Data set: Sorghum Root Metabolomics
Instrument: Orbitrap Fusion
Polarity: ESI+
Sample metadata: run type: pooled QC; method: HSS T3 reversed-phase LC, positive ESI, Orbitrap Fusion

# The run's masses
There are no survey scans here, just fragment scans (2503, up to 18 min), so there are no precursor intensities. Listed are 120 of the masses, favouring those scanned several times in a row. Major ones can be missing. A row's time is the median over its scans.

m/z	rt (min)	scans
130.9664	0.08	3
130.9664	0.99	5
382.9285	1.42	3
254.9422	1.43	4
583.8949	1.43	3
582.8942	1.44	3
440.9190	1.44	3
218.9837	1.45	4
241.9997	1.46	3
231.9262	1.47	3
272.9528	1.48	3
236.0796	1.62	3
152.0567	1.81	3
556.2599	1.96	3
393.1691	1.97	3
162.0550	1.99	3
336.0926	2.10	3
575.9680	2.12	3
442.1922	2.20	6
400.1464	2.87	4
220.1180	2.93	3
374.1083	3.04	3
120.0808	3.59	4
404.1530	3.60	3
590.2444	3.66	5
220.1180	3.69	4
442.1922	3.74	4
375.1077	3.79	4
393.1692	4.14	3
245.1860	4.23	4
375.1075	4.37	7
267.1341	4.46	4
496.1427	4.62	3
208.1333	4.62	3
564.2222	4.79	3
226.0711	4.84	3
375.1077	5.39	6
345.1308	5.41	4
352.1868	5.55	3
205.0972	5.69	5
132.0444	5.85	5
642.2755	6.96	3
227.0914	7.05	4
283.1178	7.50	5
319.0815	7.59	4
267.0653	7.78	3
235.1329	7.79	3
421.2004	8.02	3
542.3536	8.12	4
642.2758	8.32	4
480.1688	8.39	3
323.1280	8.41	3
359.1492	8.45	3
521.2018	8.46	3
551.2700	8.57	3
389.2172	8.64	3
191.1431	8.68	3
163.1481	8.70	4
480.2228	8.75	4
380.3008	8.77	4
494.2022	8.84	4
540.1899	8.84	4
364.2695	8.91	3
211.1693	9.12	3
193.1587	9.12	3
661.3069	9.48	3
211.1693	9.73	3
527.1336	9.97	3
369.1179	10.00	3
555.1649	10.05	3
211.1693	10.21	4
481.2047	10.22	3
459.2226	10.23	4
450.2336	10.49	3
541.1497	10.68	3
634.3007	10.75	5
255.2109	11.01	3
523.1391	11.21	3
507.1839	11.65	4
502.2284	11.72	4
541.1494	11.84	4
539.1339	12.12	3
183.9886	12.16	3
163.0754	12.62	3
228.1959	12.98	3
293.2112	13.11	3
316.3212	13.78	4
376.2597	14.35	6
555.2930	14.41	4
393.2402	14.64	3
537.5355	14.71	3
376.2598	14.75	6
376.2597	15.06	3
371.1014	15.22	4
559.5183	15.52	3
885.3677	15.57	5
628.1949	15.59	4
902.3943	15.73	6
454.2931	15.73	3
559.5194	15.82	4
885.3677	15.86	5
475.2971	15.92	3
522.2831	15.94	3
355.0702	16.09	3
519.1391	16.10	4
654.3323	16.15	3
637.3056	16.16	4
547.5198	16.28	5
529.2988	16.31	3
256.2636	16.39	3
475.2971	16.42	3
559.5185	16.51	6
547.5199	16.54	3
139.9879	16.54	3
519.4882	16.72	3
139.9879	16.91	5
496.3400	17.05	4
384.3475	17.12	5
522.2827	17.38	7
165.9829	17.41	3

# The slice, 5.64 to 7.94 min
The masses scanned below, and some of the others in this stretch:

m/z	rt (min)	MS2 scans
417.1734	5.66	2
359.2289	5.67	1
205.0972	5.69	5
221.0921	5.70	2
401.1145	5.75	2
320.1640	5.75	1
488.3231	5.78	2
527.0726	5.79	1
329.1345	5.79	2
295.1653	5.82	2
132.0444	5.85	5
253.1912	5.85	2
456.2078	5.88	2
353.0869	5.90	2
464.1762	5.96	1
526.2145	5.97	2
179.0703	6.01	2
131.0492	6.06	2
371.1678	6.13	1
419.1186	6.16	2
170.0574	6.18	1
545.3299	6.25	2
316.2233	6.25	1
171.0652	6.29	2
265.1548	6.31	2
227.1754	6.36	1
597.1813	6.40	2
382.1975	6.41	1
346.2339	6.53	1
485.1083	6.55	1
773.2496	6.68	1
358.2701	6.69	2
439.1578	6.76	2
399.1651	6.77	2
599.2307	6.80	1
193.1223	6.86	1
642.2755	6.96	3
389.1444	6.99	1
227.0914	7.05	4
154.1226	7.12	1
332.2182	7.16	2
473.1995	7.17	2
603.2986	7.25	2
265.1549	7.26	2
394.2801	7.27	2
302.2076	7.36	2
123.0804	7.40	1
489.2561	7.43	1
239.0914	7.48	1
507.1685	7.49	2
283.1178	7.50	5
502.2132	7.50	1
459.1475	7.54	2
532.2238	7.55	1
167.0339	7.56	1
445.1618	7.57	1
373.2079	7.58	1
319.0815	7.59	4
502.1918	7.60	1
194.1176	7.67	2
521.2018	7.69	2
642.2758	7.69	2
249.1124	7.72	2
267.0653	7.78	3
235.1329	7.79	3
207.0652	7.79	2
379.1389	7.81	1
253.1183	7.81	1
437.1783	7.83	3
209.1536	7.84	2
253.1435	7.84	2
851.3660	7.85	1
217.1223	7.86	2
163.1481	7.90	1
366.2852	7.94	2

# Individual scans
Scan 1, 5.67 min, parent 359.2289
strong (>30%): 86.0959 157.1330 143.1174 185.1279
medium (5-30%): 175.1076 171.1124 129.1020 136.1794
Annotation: Likely formula C16H30N4O5 ([M+H]+, ion C16H31N4O5+). Class: Polypeptides.
Annotated peaks:
- 185.1279 C9H17N2O2+ (C7H14N2O3 lost)
- 175.1076 C7H15N2O3+ (C9H16N2O2 lost)
- 171.1124 C8H15N2O2+ (C8H16N2O3 lost)
- 157.1330 C8H17N2O+
- 143.1174 C7H15N2O+
- 129.1020 C6H13N2O+
- 86.0959 C5H12N+

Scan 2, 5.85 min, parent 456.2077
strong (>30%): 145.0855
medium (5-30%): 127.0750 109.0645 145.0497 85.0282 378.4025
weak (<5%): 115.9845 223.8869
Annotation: Likely formula C18H30O12 ([M+NH4]+, ion C18H34NO12+).
Annotated peaks:
- 145.0855 C7H13O3+
- 145.0497 C6H9O4+
- 127.0750 C7H11O2+
- 109.0645 C7H9O+
- 85.0282 C4H5O2+

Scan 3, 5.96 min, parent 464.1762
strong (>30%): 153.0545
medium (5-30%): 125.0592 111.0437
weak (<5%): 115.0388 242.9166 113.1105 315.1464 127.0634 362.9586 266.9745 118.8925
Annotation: Likely formula C19H26O12 ([M+NH4]+, ion C19H30NO12+).
Possible structures for C19H26O12 [M+NH4]+ (probability):
- 15% COc1cc(C=O)ccc1OC1OC(COC2OCC(O)C(O)C2O)C(O)C(O)C1O (in silico)
- 6% Bretschneideroside a, COc1cc(C=O)ccc1OC1OC(COC2OCC(O)(CO)C2O)C(O)C(O)C1O
- 79% none of these
Annotated peaks:
- 153.0545 C8H9O3+
- 125.0592 C7H9O2+
- 111.0437 C6H7O2+

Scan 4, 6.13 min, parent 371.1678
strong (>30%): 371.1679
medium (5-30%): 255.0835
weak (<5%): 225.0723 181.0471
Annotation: The ion is C16H28NaO8+.
Annotated peaks:
- 371.1679 precursor
- 255.0835 C10H16NaO6+ (C6H12O2 lost)
- 225.0723 C9H14NaO5+ (C7H14O3 lost)
- 181.0471 C7H10NaO4+ (C9H18O4 lost)

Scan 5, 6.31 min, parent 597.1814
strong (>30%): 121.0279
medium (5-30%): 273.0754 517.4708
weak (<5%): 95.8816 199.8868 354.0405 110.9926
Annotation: The ion is C27H33O15+.
Annotated peaks:
- 273.0754 C15H13O5+
- 121.0279 C7H5O2+

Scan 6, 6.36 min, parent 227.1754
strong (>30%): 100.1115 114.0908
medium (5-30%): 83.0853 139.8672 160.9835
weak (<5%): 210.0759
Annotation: The ion is C12H23N2O2+.
Annotated peaks:
- 114.0908 C6H12NO+ (C6H11NO lost)
- 100.1115 C6H14N+ (C6H9NO2 lost)
- 83.0853 C6H11+ (C6H12N2O2 lost)

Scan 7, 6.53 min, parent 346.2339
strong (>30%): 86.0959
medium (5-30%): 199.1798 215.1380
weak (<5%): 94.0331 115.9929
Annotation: Likely formula C16H31N3O5 ([M+H]+, ion C16H32N3O5+).
Annotated peaks:
- 215.1380 C10H19N2O3+ (C6H13NO2 lost)
- 199.1798 C11H23N2O+ (C5H9NO4 lost)
- 86.0959 C5H12N+

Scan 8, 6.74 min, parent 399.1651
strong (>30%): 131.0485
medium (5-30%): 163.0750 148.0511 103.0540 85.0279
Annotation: Likely formula C19H26O9 ([M+H]+, ion C19H27O9+).
Annotated peaks:
- 163.0750 C10H11O2+
- 148.0511 C9H8O2+•
- 131.0485 C9H7O+
- 103.0540 C8H7+
- 85.0279 C4H5O2+

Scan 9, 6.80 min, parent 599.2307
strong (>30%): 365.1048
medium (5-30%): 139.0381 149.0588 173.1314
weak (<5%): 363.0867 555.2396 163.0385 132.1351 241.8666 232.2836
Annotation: Low-mass fragments fit 173.1314 C13H17+, 139.0381 C7H7O3+. Candidate ion formulas, none certain: C26H40NaO14+ 0.39. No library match.

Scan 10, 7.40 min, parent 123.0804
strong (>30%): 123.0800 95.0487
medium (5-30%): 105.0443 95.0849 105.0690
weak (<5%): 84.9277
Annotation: Likely formula C8H10O ([M+H]+, ion C8H11O+).
Possible structures for C8H10O [M+H]+ (probability):
- 33% 4-Ethylphenol, CCc1ccc(O)cc1
- 4% Ethyl phenyl ether, CCOc1ccccc1
- 4% tricyclo[3.1.1.03,6]heptane-6-carbaldehyde, O=CC12C3CC1CC2C3
- 59% none of these
Annotated peaks:
- 123.0800 precursor
- 105.0690 C8H9+ (H2O lost)
- 95.0849 C7H11+ (CO lost)
- 95.0487 C6H7O+ (C2H4 lost)

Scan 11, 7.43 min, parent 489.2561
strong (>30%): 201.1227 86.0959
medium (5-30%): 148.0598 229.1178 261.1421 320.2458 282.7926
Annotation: Likely formula C21H36N4O9 ([M+H]+, ion C21H37N4O9+).
Annotated peaks:
- 229.1178 C10H17N2O4+
- 201.1227 C9H17N2O3+
- 148.0598 C5H10NO4+
- 86.0959 C5H12N+

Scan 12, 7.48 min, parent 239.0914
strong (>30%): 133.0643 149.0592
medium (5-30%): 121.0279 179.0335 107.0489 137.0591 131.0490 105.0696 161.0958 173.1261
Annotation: Likely formula C12H14O5 ([M+H]+, ion C12H15O5+).
Annotated peaks:
- 179.0335 C9H7O4+ (C3H8O lost)
- 161.0958 C11H13O+ (CH2O4 lost)
- 149.0592 C9H9O2+ (C3H6O3 lost)
- 137.0591 C8H9O2+ (C4H6O3 lost)
- 133.0643 C9H9O+ (C3H6O4 lost)
- 131.0490 C9H7O+ (C3H8O4 lost)
- 121.0279 C7H5O2+ (C5H10O3 lost)
- 107.0489 C7H7O+ (C5H8O4 lost)
- 105.0696 C8H9+ (C4H6O5 lost)

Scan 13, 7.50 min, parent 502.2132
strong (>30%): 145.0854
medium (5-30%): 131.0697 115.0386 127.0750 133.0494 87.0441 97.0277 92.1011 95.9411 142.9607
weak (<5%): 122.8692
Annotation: Likely formula C19H32O14 ([M+NH4]+, ion C19H36NO14+).
Annotated peaks:
- 145.0854 C7H13O3+
- 133.0494 C5H9O4+
- 131.0697 C6H11O3+
- 127.0750 C7H11O2+
- 115.0386 C5H7O3+
- 97.0277 C5H5O2+
- 87.0441 C4H7O2+

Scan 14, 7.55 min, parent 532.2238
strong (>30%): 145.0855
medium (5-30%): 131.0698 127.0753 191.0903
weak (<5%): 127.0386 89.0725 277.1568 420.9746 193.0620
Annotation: Likely formula C20H34O15 ([M+NH4]+, ion C20H38NO15+).
Annotated peaks:
- 191.0903 C8H15O5+
- 145.0855 C7H13O3+
- 131.0698 C6H11O3+
- 127.0753 C7H11O2+
- 127.0386 C6H7O3+

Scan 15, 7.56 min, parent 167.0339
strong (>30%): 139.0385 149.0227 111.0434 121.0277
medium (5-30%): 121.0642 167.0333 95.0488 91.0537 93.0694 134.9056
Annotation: The ion is C8H7O4+.
Annotated peaks:
- 167.0333 precursor
- 149.0227 C8H5O3+ (H2O lost)
- 139.0385 C7H7O3+ (CO lost)
- 121.0277 C7H5O2+ (CH2O2 lost)
- 111.0434 C6H7O2+ (C2O2 lost)
- 95.0488 C6H7O+ (C2O3 lost)

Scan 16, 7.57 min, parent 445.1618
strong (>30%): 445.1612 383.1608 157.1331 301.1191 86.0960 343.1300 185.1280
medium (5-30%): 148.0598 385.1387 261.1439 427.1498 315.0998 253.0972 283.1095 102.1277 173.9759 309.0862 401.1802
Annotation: Likely formula C17H30N2O8S ([M+Na]+, ion C17H30N2NaO8S+). Another ion of the same compound would help confirm this.
Annotated peaks:
- 445.1612 precursor
- 427.1498 C17H28N2NaO7S+ (H2O lost)
- 385.1387 C15H26N2NaO6S+ (C2H4O2 lost)
- 383.1608 C16H28N2NaO5S+ (CH2O3 lost)
- 343.1300 C15H23N2O5S+
- 315.0998 C13H19N2O5S+
- 309.0862 C12H18N2NaO4S+ (C5H12O4 lost)
- 283.1095 C13H19N2O3S+
- 261.1439 C11H21N2O5+ (C6H9NaO3S lost)
- 253.0972 C10H18N2NaO2S+ (C7H12O6 lost)
- 185.1280 C9H17N2O2+
- 157.1331 C8H17N2O+
- 148.0598 C5H10NO4+
- 102.1277 C6H16N+
- 86.0960 C5H12N+

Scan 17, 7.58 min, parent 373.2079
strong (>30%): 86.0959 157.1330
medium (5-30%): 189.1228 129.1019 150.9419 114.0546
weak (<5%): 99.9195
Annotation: Likely formula C16H28N4O6 ([M+H]+, ion C16H29N4O6+).
Annotated peaks:
- 189.1228 C8H17N2O3+ (C8H12N2O3 lost)
- 157.1330 C8H17N2O+
- 129.1019 C6H13N2O+
- 114.0546 C5H8NO2+
- 86.0959 C5H12N+

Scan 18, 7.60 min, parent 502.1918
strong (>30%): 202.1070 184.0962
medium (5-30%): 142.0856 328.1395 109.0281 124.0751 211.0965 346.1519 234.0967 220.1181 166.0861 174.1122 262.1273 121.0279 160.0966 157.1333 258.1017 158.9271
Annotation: Best ion formula, uncertain: C22H32NO12+.
Annotated peaks:
- 262.1273 C11H20NO6+
- 234.0967 C9H16NO6+
- 220.1181 C9H18NO5+
- 211.0965 C11H15O4+
- 202.1070 C9H16NO4+
- 184.0962 C9H14NO3+
- 174.1122 C8H16NO3+
- 166.0861 C9H12NO2+
- 160.0966 C7H14NO3+
- 121.0279 C7H5O2+
- 109.0281 C6H5O2+

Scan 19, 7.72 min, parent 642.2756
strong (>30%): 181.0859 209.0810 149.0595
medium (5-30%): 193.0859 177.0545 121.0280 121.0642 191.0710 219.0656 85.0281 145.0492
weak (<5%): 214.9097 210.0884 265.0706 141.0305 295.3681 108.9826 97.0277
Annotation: Likely formula C30H40O14 ([M+NH4]+, ion C30H44NO14+).
Annotated peaks:
- 209.0810 C11H13O4+
- 193.0859 C11H13O3+
- 181.0859 C10H13O3+
- 177.0545 C10H9O3+
- 149.0595 C9H9O2+
- 145.0492 C6H9O4+
- 121.0642 C8H9O+
- 121.0280 C7H5O2+
- 85.0281 C4H5O2+

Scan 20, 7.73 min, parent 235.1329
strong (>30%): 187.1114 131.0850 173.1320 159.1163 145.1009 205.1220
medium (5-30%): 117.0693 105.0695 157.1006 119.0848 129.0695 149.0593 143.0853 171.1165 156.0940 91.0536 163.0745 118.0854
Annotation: Likely formula C14H18O3 ([M+H]+, ion C14H19O3+).
Possible structures for C14H18O3 [M+H]+ (probability):
- 9% Pterosin G, Cc1cc2c(c(C)c1CCO)C(=O)C(CO)C2
- 4% CC1=CC2CC(C)(C)C(O)C2C2=C1COC2=O
- 87% none of these
Annotated peaks:
- 205.1220 C13H17O2+ (CH2O lost)
- 187.1114 C13H15O+ (CH4O2 lost)
- 173.1320 C13H17+ (CH2O3 lost)
- 171.1165 C13H15+ (CH2O2 + H2O lost)
- 163.0745 C10H11O2+ (C4H8O lost)
- 159.1163 C12H15+ (C2H4O3 lost)
- 157.1006 C12H13+ (C2H6O3 lost)
- 149.0593 C9H9O2+ (C5H10O lost)
- 145.1009 C11H13+ (C3H6O3 lost)
- 143.0853 C11H11+ (C3H8O3 lost)
- 131.0850 C10H11+ (C4H8O3 lost)
- 129.0695 C10H9+ (C4H10O3 lost)
- 119.0848 C9H11+ (C5H8O3 lost)
- 117.0693 C9H9+ (C5H10O3 lost)
- 105.0695 C8H9+ (C6H10O3 lost)
- 91.0536 C7H7+ (C7H12O3 lost)

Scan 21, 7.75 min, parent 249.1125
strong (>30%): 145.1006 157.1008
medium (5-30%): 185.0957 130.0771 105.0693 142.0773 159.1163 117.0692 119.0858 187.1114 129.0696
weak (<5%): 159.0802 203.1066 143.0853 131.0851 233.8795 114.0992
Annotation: Likely formula C14H16O4 ([M+H]+, ion C14H17O4+).
Annotated peaks:
- 203.1066 C13H15O2+ (CH2O2 lost)
- 187.1114 C13H15O+ (CH2O3 lost)
- 185.0957 C13H13O+ (CH2O2 + H2O lost)
- 159.1163 C12H15+ (C2H2O4 lost)
- 159.0802 C11H11O+ (C3H6O3 lost)
- 157.1008 C12H13+ (C2H4O4 lost)
- 145.1006 C11H13+ (C3H4O4 lost)
- 143.0853 C11H11+ (C3H6O4 lost)
- 142.0773 C11H10+•
- 130.0771 C10H10+•
- 129.0696 C10H9+ (C4H8O4 lost)
- 119.0858 C9H11+ (C5H6O4 lost)
- 117.0692 C9H9+ (C5H8O4 lost)
- 105.0693 C8H9+ (C6H8O4 lost)

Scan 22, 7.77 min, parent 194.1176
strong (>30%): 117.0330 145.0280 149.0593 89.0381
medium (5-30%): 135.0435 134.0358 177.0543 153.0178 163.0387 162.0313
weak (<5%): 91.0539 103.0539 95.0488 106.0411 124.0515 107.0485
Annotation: The ion is C11H16NO2+.
Annotated peaks:
- 149.0593 C9H9O2+ (C2H7N lost)
- 135.0435 C8H7O2+ (C3H9N lost)
- 134.0358 C8H6O2+•
- 117.0330 C8H5O+
- 89.0381 C7H5+ (C4H11NO2 lost)

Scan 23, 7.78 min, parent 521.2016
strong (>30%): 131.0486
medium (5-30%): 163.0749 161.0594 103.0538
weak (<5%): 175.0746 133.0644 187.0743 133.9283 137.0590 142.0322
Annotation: The ion is C26H33O11+.
Annotated peaks:
- 163.0749 C10H11O2+
- 161.0594 C10H9O2+
- 131.0486 C9H7O+
- 103.0538 C8H7+

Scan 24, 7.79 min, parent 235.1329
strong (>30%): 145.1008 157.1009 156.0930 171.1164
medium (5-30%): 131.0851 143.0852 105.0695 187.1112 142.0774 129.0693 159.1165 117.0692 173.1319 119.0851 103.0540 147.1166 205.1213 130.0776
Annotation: Likely formula C14H18O3 ([M+H]+, ion C14H19O3+).
Possible structures for C14H18O3 [M+H]+ (probability):
- 9% Pterosin G, Cc1cc2c(c(C)c1CCO)C(=O)C(CO)C2
- 4% CC1=CC2CC(C)(C)C(O)C2C2=C1COC2=O
- 87% none of these
Annotated peaks:
- 205.1213 C13H17O2+ (CH2O lost)
- 187.1112 C13H15O+ (CH4O2 lost)
- 173.1319 C13H17+ (CH2O3 lost)
- 171.1164 C13H15+ (CH2O2 + H2O lost)
- 159.1165 C12H15+ (C2H4O3 lost)
- 157.1009 C12H13+ (C2H6O3 lost)
- 156.0930 C12H12+•
- 147.1166 C11H15+ (C3H4O3 lost)
- 145.1008 C11H13+ (C3H6O3 lost)
- 143.0852 C11H11+ (C3H8O3 lost)
- 142.0774 C11H10+•
- 131.0851 C10H11+ (C4H8O3 lost)
- 129.0693 C10H9+ (C4H10O3 lost)
- 119.0851 C9H11+ (C5H8O3 lost)
- 117.0692 C9H9+ (C5H10O3 lost)
- 105.0695 C8H9+ (C6H10O3 lost)
- 103.0540 C8H7+ (C6H12O3 lost)

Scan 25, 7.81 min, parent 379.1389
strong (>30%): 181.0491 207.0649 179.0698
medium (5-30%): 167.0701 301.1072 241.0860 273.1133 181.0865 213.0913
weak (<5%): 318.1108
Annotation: Likely formula C19H22O8 ([M+H]+, ion C19H23O8+).
Possible structures for C19H22O8 [M+H]+ (probability):
- 18% COc1cc(C(=O)C(CO)c2cc(OC)c(O)c(OC)c2)cc(OC)c1O
- 7% COc1cc(C(=O)C(CO)Oc2c(OC)cccc2OC)cc(OC)c1O
- 75% none of these
Annotated peaks:
- 241.0860 C15H13O3+ (C4H10O5 lost)
- 207.0649 C11H11O4+ (C8H12O4 lost)
- 181.0491 C9H9O4+ (C10H14O4 lost)
- 179.0698 C10H11O3+
- 167.0701 C9H11O3+

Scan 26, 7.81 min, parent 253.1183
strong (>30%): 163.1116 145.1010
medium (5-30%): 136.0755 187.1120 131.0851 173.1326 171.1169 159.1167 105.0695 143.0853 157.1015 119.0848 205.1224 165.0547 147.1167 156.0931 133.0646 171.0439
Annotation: Likely formula C12H16N2O4 ([M+H]+, ion C12H17N2O4+).
Possible structures for C12H16N2O4 [M+H]+ (probability):
- 15% CC(N)C(=O)NC(Cc1ccc(O)cc1)C(=O)O
- 85% none of these
Annotated peaks:
- 171.0439 C11H7O2+
- 165.0547 C9H9O3+ (C3H8N2O lost)
- 163.1116 C11H15O+ (CH2N2O3 lost)
- 147.1167 C11H15+ (CH2N2O4 lost)
- 145.1010 C11H13+ (CH4N2O4 lost)
- 143.0853 C11H11+ (CH6N2O4 lost)
- 136.0755 C8H10NO+ (C4H7NO3 lost)
- 133.0646 C9H9O+ (C3H8N2O3 lost)
- 131.0851 C10H11+ (C2H6N2O4 lost)
- 119.0848 C9H11+ (C3H6N2O4 lost)
- 105.0695 C8H9+ (C4H8N2O4 lost)

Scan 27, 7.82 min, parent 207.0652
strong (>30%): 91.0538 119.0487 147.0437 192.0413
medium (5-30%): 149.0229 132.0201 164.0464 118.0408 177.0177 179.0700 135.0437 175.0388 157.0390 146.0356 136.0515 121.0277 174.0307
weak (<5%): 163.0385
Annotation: The ion is C11H11O4+.
Annotated peaks:
- 192.0413 C10H8O4+•
- 179.0700 C10H11O3+ (CO lost)
- 177.0177 C9H5O4+ (C2H6 lost)
- 175.0388 C10H7O3+ (CH4O lost)
- 164.0464 C9H8O3+•
- 163.0385 C9H7O3+ (C2H4O lost)
- 149.0229 C8H5O3+ (C3H6O lost)
- 147.0437 C9H7O2+ (C2H4O2 lost)
- 135.0437 C8H7O2+ (C3H4O2 lost)
- 121.0277 C7H5O2+ (C4H6O2 lost)
- 119.0487 C8H7O+ (C3H4O3 lost)
- 118.0408 C8H6O+•
- 91.0538 C7H7+ (C4H4O4 lost)

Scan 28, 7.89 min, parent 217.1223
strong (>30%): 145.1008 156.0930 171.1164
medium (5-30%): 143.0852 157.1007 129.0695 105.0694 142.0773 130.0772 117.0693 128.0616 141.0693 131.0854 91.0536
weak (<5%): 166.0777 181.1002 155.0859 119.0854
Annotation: Appears at about the same time as scan 20, and the two masses fit one molecule, C14H18O3, as [M+H]+ there and [M+H-H2O]+ here. So this ion is probably C14H17O2+.
Annotated peaks:
- 181.1002 C14H13+ (2 H2O lost)
- 171.1164 C13H15+ (CH2O2 lost)
- 157.1007 C12H13+ (C2H4O2 lost)
- 156.0930 C12H12+•
- 145.1008 C11H13+ (C3H4O2 lost)
- 143.0852 C11H11+ (C3H6O2 lost)
- 142.0773 C11H10+•
- 141.0693 C11H9+ (C3H8O2 lost)
- 131.0854 C10H11+ (C4H6O2 lost)
- 130.0772 C10H10+•
- 129.0695 C10H9+ (C4H8O2 lost)
- 117.0693 C9H9+ (C5H8O2 lost)
- 105.0694 C8H9+ (C6H8O2 lost)
- 91.0536 C7H7+ (C7H10O2 lost)

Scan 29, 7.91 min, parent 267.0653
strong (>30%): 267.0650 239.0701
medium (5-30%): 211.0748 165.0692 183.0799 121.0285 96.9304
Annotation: The ion is C16H11O4+.
Annotated peaks:
- 267.0650 precursor
- 239.0701 C15H11O3+ (CO lost)
- 211.0748 C14H11O2+ (C2O2 lost)
- 183.0799 C13H11O+ (C3O3 lost)
- 165.0692 C13H9+ (C3H2O4 lost)
- 121.0285 C7H5O2+ (C9H6O2 lost)

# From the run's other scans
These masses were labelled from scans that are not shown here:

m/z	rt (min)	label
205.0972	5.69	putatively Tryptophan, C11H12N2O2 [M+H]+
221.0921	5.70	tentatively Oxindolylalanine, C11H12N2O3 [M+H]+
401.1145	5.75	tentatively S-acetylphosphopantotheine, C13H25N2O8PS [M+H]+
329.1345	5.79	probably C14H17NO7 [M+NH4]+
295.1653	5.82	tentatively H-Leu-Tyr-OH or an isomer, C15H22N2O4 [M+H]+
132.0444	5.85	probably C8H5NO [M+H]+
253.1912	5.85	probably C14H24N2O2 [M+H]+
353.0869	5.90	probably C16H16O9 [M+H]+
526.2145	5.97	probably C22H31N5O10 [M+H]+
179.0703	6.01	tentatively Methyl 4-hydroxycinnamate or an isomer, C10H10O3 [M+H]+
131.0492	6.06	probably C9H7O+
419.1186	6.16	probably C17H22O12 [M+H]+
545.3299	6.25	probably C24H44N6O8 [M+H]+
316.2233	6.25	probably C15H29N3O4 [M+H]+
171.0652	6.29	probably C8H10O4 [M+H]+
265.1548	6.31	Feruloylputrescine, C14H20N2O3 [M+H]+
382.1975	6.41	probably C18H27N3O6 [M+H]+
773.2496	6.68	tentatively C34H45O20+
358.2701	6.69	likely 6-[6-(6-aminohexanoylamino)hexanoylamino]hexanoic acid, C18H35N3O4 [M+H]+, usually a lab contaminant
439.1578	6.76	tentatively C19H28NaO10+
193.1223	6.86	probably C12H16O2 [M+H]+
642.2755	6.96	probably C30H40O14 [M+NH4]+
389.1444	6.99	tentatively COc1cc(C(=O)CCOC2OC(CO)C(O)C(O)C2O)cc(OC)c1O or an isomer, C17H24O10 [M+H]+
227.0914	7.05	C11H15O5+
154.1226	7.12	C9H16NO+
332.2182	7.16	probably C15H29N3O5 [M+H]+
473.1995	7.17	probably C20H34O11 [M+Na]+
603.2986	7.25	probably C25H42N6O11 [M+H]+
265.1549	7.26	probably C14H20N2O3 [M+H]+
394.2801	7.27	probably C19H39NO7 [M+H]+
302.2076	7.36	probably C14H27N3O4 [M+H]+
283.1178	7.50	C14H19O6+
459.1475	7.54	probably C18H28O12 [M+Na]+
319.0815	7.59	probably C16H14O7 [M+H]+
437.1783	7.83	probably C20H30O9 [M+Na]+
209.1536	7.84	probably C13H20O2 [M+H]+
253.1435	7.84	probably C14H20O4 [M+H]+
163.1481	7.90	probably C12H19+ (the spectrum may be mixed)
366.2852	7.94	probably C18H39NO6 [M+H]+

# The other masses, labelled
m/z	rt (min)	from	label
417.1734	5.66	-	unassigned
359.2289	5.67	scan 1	probably C16H30N4O5 [M+H]+
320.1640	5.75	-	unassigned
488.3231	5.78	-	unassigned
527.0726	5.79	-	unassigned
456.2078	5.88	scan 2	probably C18H30O12 [M+NH4]+
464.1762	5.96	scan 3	probably C19H26O12 [M+NH4]+
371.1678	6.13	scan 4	C16H28NaO8+
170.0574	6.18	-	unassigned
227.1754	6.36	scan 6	C12H23N2O2+
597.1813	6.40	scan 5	C27H33O15+
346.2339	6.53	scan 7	probably C16H31N3O5 [M+H]+
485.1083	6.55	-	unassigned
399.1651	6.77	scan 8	probably C19H26O9 [M+H]+
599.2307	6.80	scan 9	unassigned
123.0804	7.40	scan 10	probably C8H10O [M+H]+
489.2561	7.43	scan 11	probably C21H36N4O9 [M+H]+
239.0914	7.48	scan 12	probably C12H14O5 [M+H]+
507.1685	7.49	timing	probably [M+Na]+ of the molecule that gives 502.2132 (C19H32O14)
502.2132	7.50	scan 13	probably C19H32O14 [M+NH4]+
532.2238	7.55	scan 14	probably C20H34O15 [M+NH4]+
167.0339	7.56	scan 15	C8H7O4+
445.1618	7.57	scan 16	probably C17H30N2O8S [M+Na]+
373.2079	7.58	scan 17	probably C16H28N4O6 [M+H]+
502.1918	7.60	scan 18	tentatively C22H32NO12+
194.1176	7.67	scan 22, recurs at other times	C11H16NO2+ (perhaps background, or a peak's tail)
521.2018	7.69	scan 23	C26H33O11+
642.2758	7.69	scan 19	probably C30H40O14 [M+NH4]+
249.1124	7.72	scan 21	probably C14H16O4 [M+H]+
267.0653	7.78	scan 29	C16H11O4+
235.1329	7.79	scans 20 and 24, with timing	probably [M+H-H2O]+ of the molecule that gives 253.1435 (C14H20O4)
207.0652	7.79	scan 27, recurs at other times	C11H11O4+ (perhaps background, or a peak's tail)
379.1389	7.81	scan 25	probably C19H22O8 [M+H]+
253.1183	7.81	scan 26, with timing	probably C12H16N2O4 [M+H]+, though it may just be [M+2Na-H]+ of the molecule that gives 209.1536 (C13H20O2)
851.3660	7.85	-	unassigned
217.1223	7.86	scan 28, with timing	probably [M+H-2H2O]+ of the molecule that gives 253.1435 (C14H20O4)

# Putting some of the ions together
- At 7.50 min, 2 masses probably come from one molecule, C19H32O14: 502.2132 [M+NH4]+ and 507.1685 [M+Na]+.
- At 7.84 min, 3 masses probably come from one molecule, C14H20O4: 253.1435 [M+H]+, 235.1329 [M+H-H2O]+ and 217.1223 [M+H-2H2O]+.